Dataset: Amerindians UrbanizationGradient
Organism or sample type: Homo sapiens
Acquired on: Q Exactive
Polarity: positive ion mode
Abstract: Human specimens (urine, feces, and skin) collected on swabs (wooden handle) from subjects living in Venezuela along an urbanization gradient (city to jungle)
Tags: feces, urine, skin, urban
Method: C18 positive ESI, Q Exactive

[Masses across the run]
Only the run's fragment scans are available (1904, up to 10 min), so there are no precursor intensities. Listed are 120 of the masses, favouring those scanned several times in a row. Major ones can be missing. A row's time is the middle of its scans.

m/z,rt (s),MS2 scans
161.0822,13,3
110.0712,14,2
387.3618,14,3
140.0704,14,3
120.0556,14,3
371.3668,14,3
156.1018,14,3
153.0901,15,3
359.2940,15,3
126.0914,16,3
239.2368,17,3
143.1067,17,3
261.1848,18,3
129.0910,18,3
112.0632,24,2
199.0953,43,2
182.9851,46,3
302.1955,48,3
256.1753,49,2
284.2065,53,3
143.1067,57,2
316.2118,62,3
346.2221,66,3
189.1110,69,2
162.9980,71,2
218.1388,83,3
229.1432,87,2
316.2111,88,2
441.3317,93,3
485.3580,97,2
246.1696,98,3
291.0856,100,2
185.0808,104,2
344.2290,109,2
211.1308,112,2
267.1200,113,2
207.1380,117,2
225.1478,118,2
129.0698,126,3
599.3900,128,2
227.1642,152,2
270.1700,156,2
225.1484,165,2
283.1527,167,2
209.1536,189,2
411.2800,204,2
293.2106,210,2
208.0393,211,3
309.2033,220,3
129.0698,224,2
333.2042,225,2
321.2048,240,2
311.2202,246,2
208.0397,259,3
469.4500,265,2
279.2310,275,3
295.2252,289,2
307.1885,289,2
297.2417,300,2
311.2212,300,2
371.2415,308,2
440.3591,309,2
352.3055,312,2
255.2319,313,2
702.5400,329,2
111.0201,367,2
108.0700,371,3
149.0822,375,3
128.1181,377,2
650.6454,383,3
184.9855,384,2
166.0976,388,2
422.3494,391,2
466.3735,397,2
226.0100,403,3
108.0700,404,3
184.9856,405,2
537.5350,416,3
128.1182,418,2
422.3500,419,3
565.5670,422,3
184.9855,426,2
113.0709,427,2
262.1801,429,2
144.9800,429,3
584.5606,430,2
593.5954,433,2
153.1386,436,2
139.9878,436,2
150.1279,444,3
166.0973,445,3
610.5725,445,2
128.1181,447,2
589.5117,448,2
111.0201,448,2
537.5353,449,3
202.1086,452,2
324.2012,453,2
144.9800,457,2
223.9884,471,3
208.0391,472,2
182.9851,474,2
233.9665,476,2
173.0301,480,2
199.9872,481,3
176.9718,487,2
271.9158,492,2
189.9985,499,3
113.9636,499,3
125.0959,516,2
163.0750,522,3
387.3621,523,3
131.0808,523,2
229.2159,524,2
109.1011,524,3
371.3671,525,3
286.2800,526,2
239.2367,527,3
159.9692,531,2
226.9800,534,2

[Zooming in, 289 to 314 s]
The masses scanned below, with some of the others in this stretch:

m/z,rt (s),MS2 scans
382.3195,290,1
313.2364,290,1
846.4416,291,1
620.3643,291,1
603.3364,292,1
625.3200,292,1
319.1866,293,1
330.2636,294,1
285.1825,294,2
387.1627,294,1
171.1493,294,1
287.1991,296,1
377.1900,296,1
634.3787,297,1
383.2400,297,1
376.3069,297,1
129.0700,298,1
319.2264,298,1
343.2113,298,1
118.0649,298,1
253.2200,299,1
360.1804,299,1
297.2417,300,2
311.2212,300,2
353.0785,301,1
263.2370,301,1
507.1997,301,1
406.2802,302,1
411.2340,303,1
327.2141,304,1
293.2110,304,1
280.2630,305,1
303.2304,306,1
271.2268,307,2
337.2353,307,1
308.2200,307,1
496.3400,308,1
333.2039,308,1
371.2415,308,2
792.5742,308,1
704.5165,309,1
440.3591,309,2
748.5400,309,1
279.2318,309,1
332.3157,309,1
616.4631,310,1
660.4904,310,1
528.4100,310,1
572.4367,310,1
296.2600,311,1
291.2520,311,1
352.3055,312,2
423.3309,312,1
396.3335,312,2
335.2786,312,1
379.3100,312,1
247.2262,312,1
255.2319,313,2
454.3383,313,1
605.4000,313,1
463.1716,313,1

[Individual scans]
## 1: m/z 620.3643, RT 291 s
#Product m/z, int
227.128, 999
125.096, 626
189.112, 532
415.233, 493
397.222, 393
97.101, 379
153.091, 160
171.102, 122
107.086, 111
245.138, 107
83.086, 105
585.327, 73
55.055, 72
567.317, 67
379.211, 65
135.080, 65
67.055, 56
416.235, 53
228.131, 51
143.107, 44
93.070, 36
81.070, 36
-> Ion formula probably C30H54NO12+.
Peak formulas, by exact mass: 585.327 C30H49O11+; 567.317 C30H47O10+; 415.233 C21H35O8+; 397.222 C21H33O7+; 245.138 C12H21O5+; 227.128 C12H19O4+; 189.112 C9H17O4+; 171.102 C9H15O3+; 153.091 C9H13O2+; 143.107 C8H15O2+; 135.080 C9H11O+; 125.096 C8H13O+; 107.086 C8H11+; 97.101 C7H13+; 83.086 C6H11+; 67.055 C5H7+; 55.055 C4H7+

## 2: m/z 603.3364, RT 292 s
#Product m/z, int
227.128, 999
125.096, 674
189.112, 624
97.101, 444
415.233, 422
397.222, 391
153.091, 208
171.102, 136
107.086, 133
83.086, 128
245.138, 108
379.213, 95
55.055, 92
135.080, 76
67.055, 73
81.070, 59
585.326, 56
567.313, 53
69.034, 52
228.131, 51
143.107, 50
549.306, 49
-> Ion formula probably C30H51O12+.
Peak formulas, by exact mass: 585.326 C30H49O11+; 567.313 C30H47O10+; 549.306 C30H45O9+; 415.233 C21H35O8+; 397.222 C21H33O7+; 379.213 C21H31O6+; 245.138 C12H21O5+; 227.128 C12H19O4+; 189.112 C9H17O4+; 171.102 C9H15O3+; 153.091 C9H13O2+; 143.107 C8H15O2+; 135.080 C9H11O+; 125.096 C8H13O+; 107.086 C8H11+; 97.101 C7H13+; 83.086 C6H11+; 81.070 C6H9+; 69.034 C4H5O+; 67.055 C5H7+; 55.055 C4H7+

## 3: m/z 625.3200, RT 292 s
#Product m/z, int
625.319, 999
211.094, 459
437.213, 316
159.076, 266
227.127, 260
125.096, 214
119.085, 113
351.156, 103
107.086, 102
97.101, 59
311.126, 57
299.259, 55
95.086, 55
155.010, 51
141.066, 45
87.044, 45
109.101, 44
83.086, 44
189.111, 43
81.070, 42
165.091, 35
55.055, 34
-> Ion formula probably C30H50NaO12+.
Peak formulas, by exact mass: 625.319 precursor; 437.213 C21H34NaO8+; 299.259 C18H35O3+; 211.094 C9H16NaO4+; 189.111 C9H17O4+; 165.091 C10H13O2+; 125.096 C8H13O+; 119.085 C9H11+; 109.101 C8H13+; 107.086 C8H11+; 97.101 C7H13+; 95.086 C7H11+; 87.044 C4H7O2+; 83.086 C6H11+; 81.070 C6H9+; 55.055 C4H7+

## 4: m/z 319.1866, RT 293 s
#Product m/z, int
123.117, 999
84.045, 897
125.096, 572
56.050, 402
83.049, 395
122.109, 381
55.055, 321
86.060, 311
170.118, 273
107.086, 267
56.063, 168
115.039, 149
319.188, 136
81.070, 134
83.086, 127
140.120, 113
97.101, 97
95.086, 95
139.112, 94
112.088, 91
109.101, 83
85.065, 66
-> Likely formula C17H28O4 ([M+Na]+, ion C17H28NaO4+). This scan alone may not settle the call.
Peak formulas, by exact mass: 319.188 precursor; 139.112 C9H15O+; 125.096 C8H13O+; 123.117 C9H15+; 115.039 C5H7O3+; 109.101 C8H13+; 107.086 C8H11+; 97.101 C7H13+; 95.086 C7H11+; 85.065 C5H9O+; 83.086 C6H11+; 83.049 C5H7O+; 81.070 C6H9+; 55.055 C4H7+

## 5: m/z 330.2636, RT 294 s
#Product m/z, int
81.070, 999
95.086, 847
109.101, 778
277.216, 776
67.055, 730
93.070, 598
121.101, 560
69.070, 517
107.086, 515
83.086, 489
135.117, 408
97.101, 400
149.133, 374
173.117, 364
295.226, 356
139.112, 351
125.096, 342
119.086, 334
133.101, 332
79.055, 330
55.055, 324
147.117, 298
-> Likely formula C18H32O4 ([M+NH4]+, ion C18H36NO4+).
Peak formulas, by exact mass: 295.226 C18H31O3+; 277.216 C18H29O2+; 173.117 C9H17O3+; 149.133 C11H17+; 147.117 C11H15+; 139.112 C9H15O+; 135.117 C10H15+; 133.101 C10H13+; 125.096 C8H13O+; 119.086 C9H11+; 109.101 C8H13+; 107.086 C8H11+; 97.101 C7H13+; 95.086 C7H11+; 93.070 C7H9+; 83.086 C6H11+; 81.070 C6H9+; 79.055 C6H7+; 69.070 C5H9+; 67.055 C5H7+; 55.055 C4H7+

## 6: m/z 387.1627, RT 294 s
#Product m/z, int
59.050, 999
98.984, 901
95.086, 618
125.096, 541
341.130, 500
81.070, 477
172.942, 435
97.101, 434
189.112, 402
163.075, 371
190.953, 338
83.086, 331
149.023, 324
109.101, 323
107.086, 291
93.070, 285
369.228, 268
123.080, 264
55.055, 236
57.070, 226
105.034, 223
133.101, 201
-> Fragments with one fitting formula: 133.101 C10H13+, 109.101 C8H13+, 107.086 C8H11+, 97.101 C7H13+, 95.086 C7H11+, 93.070 C7H9+, 83.086 C6H11+, 81.070 C6H9+, 59.050 C3H7O+, 57.070 C4H9+, 55.055 C4H7+. Ranked ion formulas (unconfirmed): C16H28NaO9+ 0.13.

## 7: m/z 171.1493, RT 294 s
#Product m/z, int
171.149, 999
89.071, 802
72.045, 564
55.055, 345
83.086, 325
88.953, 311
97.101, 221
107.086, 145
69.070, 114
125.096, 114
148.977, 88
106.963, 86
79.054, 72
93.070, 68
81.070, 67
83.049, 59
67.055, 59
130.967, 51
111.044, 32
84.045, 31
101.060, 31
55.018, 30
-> [M+H]+ of C9H18N2O; best candidate, uncertain: 3-Cyclohexyl-1,1-dimethylurea, CN(C)C(=O)NC1CCCCC1.
Peak formulas, by exact mass: 171.149 precursor; 125.096 C8H13O+; 107.086 C8H11+; 97.101 C7H13+; 93.070 C7H9+; 89.071 C3H9N2O+; 83.086 C6H11+; 83.049 C5H7O+; 81.070 C6H9+; 79.054 C6H7+; 72.045 C3H6NO+; 69.070 C5H9+; 67.055 C5H7+; 55.055 C4H7+
Structure candidates for C9H18N2O [M+H]+, most likely first: 3-Cyclohexyl-1,1-dimethylurea, CN(C)C(=O)NC1CCCCC1 (53%); other (47%)

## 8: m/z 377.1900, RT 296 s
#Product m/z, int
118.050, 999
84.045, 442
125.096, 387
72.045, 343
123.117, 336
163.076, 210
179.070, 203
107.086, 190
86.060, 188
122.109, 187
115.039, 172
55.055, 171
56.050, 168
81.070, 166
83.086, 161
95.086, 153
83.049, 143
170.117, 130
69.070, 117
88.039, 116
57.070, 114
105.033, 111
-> Fragments with one fitting formula: 123.117 C9H15+, 118.050 C4H8NO3+, 115.039 C5H7O3+, 107.086 C8H11+, 95.086 C7H11+, 88.039 C3H6NO2+, 86.060 C4H8NO+, 84.045 C4H6NO+, 83.086 C6H11+, 81.070 C6H9+, 72.045 C3H6NO+, 69.070 C5H9+, 57.070 C4H9+, 56.050 C3H6N+, 55.055 C4H7+. Ranked ion formulas (unconfirmed): C16H29N2O8+ 0.10.

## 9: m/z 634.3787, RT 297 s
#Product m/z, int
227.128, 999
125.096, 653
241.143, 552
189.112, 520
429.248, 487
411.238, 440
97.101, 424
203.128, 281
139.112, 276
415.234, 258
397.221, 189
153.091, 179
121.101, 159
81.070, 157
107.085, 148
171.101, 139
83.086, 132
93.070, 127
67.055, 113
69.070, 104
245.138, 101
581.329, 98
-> Ion formula probably C31H56NO12+.
Peak formulas, by exact mass: 581.329 C31H49O10+; 429.248 C22H37O8+; 415.234 C21H35O8+; 411.238 C22H35O7+; 397.221 C21H33O7+; 245.138 C12H21O5+; 241.143 C13H21O4+; 227.128 C12H19O4+; 203.128 C10H19O4+; 189.112 C9H17O4+; 171.101 C9H15O3+; 153.091 C9H13O2+; 139.112 C9H15O+; 125.096 C8H13O+; 107.085 C8H11+; 97.101 C7H13+; 93.070 C7H9+; 83.086 C6H11+; 81.070 C6H9+; 69.070 C5H9+; 67.055 C5H7+

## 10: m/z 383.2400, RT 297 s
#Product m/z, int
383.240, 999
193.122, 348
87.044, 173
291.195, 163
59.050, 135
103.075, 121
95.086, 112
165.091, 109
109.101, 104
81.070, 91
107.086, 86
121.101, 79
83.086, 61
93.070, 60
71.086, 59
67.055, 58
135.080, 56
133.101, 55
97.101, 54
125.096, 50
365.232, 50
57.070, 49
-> Ion formula probably C21H35O6+. This scan alone may not settle the call.
Peak formulas, by exact mass: 383.240 precursor; 365.232 C21H33O5+; 291.195 C18H27O3+; 193.122 C12H17O2+; 165.091 C10H13O2+; 135.080 C9H11O+; 133.101 C10H13+; 125.096 C8H13O+; 109.101 C8H13+; 107.086 C8H11+; 103.075 C5H11O2+; 97.101 C7H13+; 95.086 C7H11+; 93.070 C7H9+; 87.044 C4H7O2+; 83.086 C6H11+; 81.070 C6H9+; 71.086 C5H11+; 67.055 C5H7+; 59.050 C3H7O+; 57.070 C4H9+

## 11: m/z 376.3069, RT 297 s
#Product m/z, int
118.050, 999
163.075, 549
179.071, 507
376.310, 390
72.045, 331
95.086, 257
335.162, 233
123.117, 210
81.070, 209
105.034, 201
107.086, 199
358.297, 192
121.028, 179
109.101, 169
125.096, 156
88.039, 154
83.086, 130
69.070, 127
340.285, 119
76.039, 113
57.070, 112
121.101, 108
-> Likely formula C20H41NO5 ([M+H]+, ion C20H42NO5+).
Peak formulas, by exact mass: 376.310 precursor; 358.297 C20H40NO4+; 340.285 C20H38NO3+; 163.075 C10H11O2+; 125.096 C8H13O+; 123.117 C9H15+; 121.028 C7H5O2+; 118.050 C4H8NO3+; 109.101 C8H13+; 107.086 C8H11+; 105.034 C7H5O+; 95.086 C7H11+; 88.039 C3H6NO2+; 83.086 C6H11+; 81.070 C6H9+; 76.039 C2H6NO2+; 72.045 C3H6NO+; 69.070 C5H9+; 57.070 C4H9+

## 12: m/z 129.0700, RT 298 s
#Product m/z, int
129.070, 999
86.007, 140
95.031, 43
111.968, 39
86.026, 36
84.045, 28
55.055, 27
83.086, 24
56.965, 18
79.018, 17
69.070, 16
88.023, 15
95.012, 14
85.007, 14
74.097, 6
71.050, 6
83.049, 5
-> Ion formula probably C10H9+.

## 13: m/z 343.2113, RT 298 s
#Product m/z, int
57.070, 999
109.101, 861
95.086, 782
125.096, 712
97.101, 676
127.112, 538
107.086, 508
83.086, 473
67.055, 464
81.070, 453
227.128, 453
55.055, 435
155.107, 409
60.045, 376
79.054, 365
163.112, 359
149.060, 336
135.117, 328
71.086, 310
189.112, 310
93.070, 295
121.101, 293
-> Ion formula probably C18H31O6+.
Peak formulas, by exact mass: 227.128 C12H19O4+; 189.112 C9H17O4+; 163.112 C11H15O+; 155.107 C9H15O2+; 149.060 C9H9O2+; 135.117 C10H15+; 127.112 C8H15O+; 125.096 C8H13O+; 109.101 C8H13+; 107.086 C8H11+; 97.101 C7H13+; 95.086 C7H11+; 93.070 C7H9+; 83.086 C6H11+; 81.070 C6H9+; 79.054 C6H7+; 71.086 C5H11+; 67.055 C5H7+; 57.070 C4H9+; 55.055 C4H7+

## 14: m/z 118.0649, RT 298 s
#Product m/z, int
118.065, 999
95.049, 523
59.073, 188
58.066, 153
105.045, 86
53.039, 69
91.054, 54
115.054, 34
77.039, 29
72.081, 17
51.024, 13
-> Ion formula probably C8H8N+.

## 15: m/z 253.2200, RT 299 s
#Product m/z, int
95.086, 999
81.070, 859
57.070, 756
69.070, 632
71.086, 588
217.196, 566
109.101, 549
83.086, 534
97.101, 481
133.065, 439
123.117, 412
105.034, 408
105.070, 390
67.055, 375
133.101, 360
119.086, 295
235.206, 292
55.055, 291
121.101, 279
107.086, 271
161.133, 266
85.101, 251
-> Not annotated.

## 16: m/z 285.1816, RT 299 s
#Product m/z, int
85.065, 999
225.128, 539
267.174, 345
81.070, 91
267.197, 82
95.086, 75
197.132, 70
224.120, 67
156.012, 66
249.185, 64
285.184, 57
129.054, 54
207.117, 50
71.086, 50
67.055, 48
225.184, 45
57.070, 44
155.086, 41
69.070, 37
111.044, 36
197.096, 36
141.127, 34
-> Fragments with one fitting formula: 95.086 C7H11+, 81.070 C6H9+.

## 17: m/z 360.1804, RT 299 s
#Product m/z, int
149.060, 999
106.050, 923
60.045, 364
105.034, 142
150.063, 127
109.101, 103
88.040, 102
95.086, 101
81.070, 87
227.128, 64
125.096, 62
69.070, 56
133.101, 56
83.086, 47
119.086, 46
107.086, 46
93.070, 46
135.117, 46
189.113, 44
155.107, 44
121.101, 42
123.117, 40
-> Ion formula probably C20H26NO5+. This scan alone may not settle the call.
Peak formulas, by exact mass: 227.128 C12H19O4+; 189.113 C9H17O4+; 155.107 C9H15O2+; 149.060 C9H9O2+; 135.117 C10H15+; 133.101 C10H13+; 125.096 C8H13O+; 119.086 C9H11+; 109.101 C8H13+; 107.086 C8H11+; 106.050 C3H8NO3+; 105.034 C7H5O+; 95.086 C7H11+; 93.070 C7H9+; 88.040 C3H6NO2+; 83.086 C6H11+; 81.070 C6H9+; 69.070 C5H9+; 60.045 C2H6NO+

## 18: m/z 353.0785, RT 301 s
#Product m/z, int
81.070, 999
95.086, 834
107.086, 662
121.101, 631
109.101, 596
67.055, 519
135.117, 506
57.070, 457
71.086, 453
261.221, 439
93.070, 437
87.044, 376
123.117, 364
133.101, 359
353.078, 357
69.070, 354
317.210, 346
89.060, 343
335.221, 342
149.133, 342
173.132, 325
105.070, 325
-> [M+K]+ of C18H18O5; best candidate, uncertain: Diethylene glycol dibenzoate, O=C(OCCOCCOC(=O)c1ccccc1)c1ccccc1. Another ion of the same compound would help confirm this.
Peak formulas, by exact mass: 353.078 precursor; 135.117 C10H15+; 133.101 C10H13+; 109.101 C8H13+; 107.086 C8H11+; 105.070 C8H9+; 95.086 C7H11+; 93.070 C7H9+; 87.044 C4H7O2+; 81.070 C6H9+; 71.086 C5H11+; 69.070 C5H9+; 67.055 C5H7+; 57.070 C4H9+

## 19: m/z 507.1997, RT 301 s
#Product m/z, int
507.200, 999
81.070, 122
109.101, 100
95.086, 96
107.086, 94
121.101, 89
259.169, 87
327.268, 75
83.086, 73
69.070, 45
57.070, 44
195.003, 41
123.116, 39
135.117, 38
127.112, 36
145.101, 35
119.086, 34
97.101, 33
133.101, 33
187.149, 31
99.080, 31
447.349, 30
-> Fragments with one fitting formula: 145.101 C11H13+, 135.117 C10H15+, 133.101 C10H13+, 123.116 C9H15+, 119.086 C9H11+, 109.101 C8H13+, 107.086 C8H11+, 97.101 C7H13+, 95.086 C7H11+, 83.086 C6H11+, 81.070 C6H9+, 69.070 C5H9+, 57.070 C4H9+. Ranked ion formulas (unconfirmed): C29H31O8+ 0.34.

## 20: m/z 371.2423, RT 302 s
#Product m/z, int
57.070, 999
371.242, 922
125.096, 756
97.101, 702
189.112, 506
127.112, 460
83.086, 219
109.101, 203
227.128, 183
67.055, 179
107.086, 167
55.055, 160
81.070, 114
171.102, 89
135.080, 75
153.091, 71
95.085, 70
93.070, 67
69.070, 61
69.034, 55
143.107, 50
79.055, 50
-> Ion formula probably C20H35O6+.
Peak formulas, by exact mass: 371.242 precursor; 227.128 C12H19O4+; 189.112 C9H17O4+; 171.102 C9H15O3+; 153.091 C9H13O2+; 143.107 C8H15O2+; 135.080 C9H11O+; 127.112 C8H15O+; 125.096 C8H13O+; 109.101 C8H13+; 107.086 C8H11+; 97.101 C7H13+; 95.085 C7H11+; 93.070 C7H9+; 83.086 C6H11+; 81.070 C6H9+; 79.055 C6H7+; 69.070 C5H9+; 69.034 C4H5O+; 67.055 C5H7+; 57.070 C4H9+; 55.055 C4H7+

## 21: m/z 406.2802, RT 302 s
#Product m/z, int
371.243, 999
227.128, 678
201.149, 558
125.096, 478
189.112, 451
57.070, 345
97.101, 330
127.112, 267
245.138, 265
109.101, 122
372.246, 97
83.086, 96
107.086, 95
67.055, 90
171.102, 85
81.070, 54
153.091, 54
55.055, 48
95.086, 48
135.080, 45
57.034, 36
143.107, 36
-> Ion formula probably C20H40NO7+.
Peak formulas, by exact mass: 371.243 C20H35O6+; 245.138 C12H21O5+; 201.149 C11H21O3+; 189.112 C9H17O4+; 171.102 C9H15O3+; 153.091 C9H13O2+; 135.080 C9H11O+; 127.112 C8H15O+; 125.096 C8H13O+; 109.101 C8H13+; 107.086 C8H11+; 97.101 C7H13+; 95.086 C7H11+; 83.086 C6H11+; 81.070 C6H9+; 67.055 C5H7+; 57.070 C4H9+; 55.055 C4H7+

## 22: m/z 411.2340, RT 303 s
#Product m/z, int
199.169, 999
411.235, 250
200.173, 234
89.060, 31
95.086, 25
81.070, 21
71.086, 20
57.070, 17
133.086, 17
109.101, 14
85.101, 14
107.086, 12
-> Ion formula probably C20H36NaO7+.
Peak formulas, by exact mass: 411.235 precursor; 199.169 C12H23O2+

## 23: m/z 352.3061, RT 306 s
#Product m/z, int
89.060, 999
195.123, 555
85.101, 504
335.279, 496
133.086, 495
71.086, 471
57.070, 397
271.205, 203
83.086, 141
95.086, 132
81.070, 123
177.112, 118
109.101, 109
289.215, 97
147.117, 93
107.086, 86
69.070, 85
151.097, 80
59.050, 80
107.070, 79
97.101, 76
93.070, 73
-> Tentatively 2-[2-[2-(2-decoxyethoxy)ethoxy]ethoxy]ethanol, CCCCCCCCCCOCCOCCOCCOCCO or a related isomer (C18H38O5, [M+NH4]+).
Peak formulas, by exact mass: 335.279 C18H39O5+; 195.123 C8H19O5+; 151.097 C6H15O4+; 147.117 C11H15+; 109.101 C8H13+; 107.086 C8H11+; 107.070 C4H11O3+; 97.101 C7H13+; 95.086 C7H11+; 93.070 C7H9+; 85.101 C6H13+; 83.086 C6H11+; 81.070 C6H9+; 71.086 C5H11+; 69.070 C5H9+; 59.050 C3H7O+; 57.070 C4H9+

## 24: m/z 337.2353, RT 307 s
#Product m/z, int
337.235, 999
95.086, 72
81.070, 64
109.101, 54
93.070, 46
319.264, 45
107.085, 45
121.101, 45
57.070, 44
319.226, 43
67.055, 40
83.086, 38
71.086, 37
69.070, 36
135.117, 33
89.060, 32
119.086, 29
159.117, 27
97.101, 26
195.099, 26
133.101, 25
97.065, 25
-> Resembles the [M+H-H2O]+ spectrum of FA 18:2;O (m/z 279.2319); the precursor differs by +C2H2O2. 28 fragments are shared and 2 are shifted. That gives C20H33O4+. Treat the relationship as a lead only.
Peak formulas, by exact mass: 337.235 precursor; 319.226 C20H31O3+; 159.117 C12H15+; 135.117 C10H15+; 133.101 C10H13+; 119.086 C9H11+; 109.101 C8H13+; 107.085 C8H11+; 97.101 C7H13+; 97.065 C6H9O+; 95.086 C7H11+; 93.070 C7H9+; 83.086 C6H11+; 81.070 C6H9+; 71.086 C5H11+; 69.070 C5H9+; 67.055 C5H7+; 57.070 C4H9+

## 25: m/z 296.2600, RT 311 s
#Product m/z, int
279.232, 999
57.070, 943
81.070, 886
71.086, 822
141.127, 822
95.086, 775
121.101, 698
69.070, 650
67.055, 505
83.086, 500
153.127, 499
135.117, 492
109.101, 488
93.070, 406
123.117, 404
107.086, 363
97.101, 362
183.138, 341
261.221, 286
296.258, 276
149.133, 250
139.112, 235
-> Composition C18H34NO2+; not identified further.
Peak formulas, by exact mass: 296.258 precursor; 279.232 C18H31O2+; 261.221 C18H29O+; 183.138 C11H19O2+; 153.127 C10H17O+; 149.133 C11H17+; 141.127 C9H17O+; 139.112 C9H15O+; 135.117 C10H15+; 123.117 C9H15+; 109.101 C8H13+; 107.086 C8H11+; 97.101 C7H13+; 95.086 C7H11+; 93.070 C7H9+; 83.086 C6H11+; 81.070 C6H9+; 71.086 C5H11+; 69.070 C5H9+; 67.055 C5H7+; 57.070 C4H9+

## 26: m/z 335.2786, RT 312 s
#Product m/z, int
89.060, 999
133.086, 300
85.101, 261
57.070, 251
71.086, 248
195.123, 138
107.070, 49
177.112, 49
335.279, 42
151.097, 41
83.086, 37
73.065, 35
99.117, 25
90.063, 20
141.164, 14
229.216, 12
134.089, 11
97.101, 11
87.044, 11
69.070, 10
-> Comes out with scan 23, and together they fit one molecule, C18H38O5, as [M+NH4]+ there and [M+H]+ here. Tentatively 2-[2-[2-(2-decoxyethoxy)ethoxy]ethoxy]ethanol, CCCCCCCCCCOCCOCCOCCOCCO or a related isomer (C18H38O5, [M+H]+). Class: Organooxygen compounds.
Peak formulas, by exact mass: 335.279 precursor; 195.123 C8H19O5+; 151.097 C6H15O4+; 107.070 C4H11O3+; 85.101 C6H13+; 71.086 C5H11+; 57.070 C4H9+

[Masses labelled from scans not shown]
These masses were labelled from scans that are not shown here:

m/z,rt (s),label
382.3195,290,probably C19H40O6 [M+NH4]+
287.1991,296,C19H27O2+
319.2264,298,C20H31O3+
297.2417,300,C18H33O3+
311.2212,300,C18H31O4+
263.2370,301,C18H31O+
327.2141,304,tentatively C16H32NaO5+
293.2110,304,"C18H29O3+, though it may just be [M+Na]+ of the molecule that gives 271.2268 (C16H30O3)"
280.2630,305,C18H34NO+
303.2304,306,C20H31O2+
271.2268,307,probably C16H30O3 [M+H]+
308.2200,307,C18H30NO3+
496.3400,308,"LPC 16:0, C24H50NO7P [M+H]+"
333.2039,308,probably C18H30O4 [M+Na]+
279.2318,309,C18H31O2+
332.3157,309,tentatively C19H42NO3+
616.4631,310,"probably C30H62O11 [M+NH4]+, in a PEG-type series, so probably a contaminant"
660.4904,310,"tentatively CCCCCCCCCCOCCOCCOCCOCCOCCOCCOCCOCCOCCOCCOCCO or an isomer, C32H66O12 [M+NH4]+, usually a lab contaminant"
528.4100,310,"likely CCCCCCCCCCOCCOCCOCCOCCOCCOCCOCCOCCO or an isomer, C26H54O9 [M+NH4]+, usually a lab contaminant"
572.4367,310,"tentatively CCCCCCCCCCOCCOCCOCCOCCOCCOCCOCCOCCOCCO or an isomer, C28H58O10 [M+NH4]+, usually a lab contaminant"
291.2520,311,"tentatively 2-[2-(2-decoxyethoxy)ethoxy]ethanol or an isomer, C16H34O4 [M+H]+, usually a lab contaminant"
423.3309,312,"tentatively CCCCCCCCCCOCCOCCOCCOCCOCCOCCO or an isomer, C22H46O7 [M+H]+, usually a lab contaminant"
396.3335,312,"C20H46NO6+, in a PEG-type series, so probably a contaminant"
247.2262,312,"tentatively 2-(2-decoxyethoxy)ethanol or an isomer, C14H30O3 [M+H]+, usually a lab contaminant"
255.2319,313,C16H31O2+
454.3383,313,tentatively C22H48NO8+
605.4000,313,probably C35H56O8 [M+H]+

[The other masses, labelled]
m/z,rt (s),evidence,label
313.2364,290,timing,probably [M+H]+ of the molecule that gives 330.2636 (C18H32O4)
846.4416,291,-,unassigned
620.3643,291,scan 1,tentatively C30H54NO12+
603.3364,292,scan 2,tentatively C30H51O12+
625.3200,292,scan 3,tentatively C30H50NaO12+
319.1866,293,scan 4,probably C17H28O4 [M+Na]+
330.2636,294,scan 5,probably C18H32O4 [M+NH4]+
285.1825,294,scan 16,unassigned
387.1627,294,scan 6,unassigned
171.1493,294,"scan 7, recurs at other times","tentatively 3-Cyclohexyl-1,1-dimethylurea, C9H18N2O [M+H]+ (perhaps background, or a peak's tail)"
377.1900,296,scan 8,unassigned
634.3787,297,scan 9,tentatively C31H56NO12+
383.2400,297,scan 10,tentatively C21H35O6+
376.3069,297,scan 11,probably C20H41NO5 [M+H]+
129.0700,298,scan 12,tentatively C10H9+
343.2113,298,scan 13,tentatively C18H31O6+
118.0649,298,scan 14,tentatively C8H8N+
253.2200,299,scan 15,unassigned
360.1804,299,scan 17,tentatively C20H26NO5+
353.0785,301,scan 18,"tentatively Diethylene glycol dibenzoate, C18H18O5 [M+K]+, usually a lab contaminant"
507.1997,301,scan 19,unassigned
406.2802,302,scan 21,tentatively C20H40NO7+
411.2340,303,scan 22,tentatively C20H36NaO7+
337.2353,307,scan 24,C20H33O4+
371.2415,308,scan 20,tentatively C20H35O6+
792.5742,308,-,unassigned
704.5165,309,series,"likely an ethoxylated polymer, one of a series 44.026 Da apart in neutral mass"
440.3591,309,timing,"probably [M+NH4]+ of the molecule that gives 423.3309 (tentatively CCCCCCCCCCOCCOCCOCCOCCOCCOCCO or an isomer), usually a lab contaminant"
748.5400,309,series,"likely an ethoxylated polymer, one of a series 44.026 Da apart in neutral mass"
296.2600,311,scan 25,C18H34NO2+
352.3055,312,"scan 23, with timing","probably [M+NH4]+ of the molecule that gives 335.2786 (C18H38O5), usually a lab contaminant"
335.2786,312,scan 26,"tentatively 2-[2-[2-(2-decoxyethoxy)ethoxy]ethoxy]ethanol or an isomer, C18H38O5 [M+H]+, usually a lab contaminant"
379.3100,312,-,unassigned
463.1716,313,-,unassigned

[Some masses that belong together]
- At 294 s, 2 masses probably come from one molecule, C18H32O4: 330.2636 [M+NH4]+ and 313.2364 [M+H]+.
- At 312 s, 2 masses probably come from one molecule, tentatively CCCCCCCCCCOCCOCCOCCOCCOCCOCCO or an isomer (C22H46O7), usually a lab contaminant: 423.3309 [M+H]+ and 440.3591 [M+NH4]+.
- At 312 s, 2 masses probably come from one molecule, tentatively 2-[2-[2-(2-decoxyethoxy)ethoxy]ethoxy]ethanol or an isomer (C18H38O5), usually a lab contaminant: 335.2786 [M+H]+ and 352.3055 [M+NH4]+.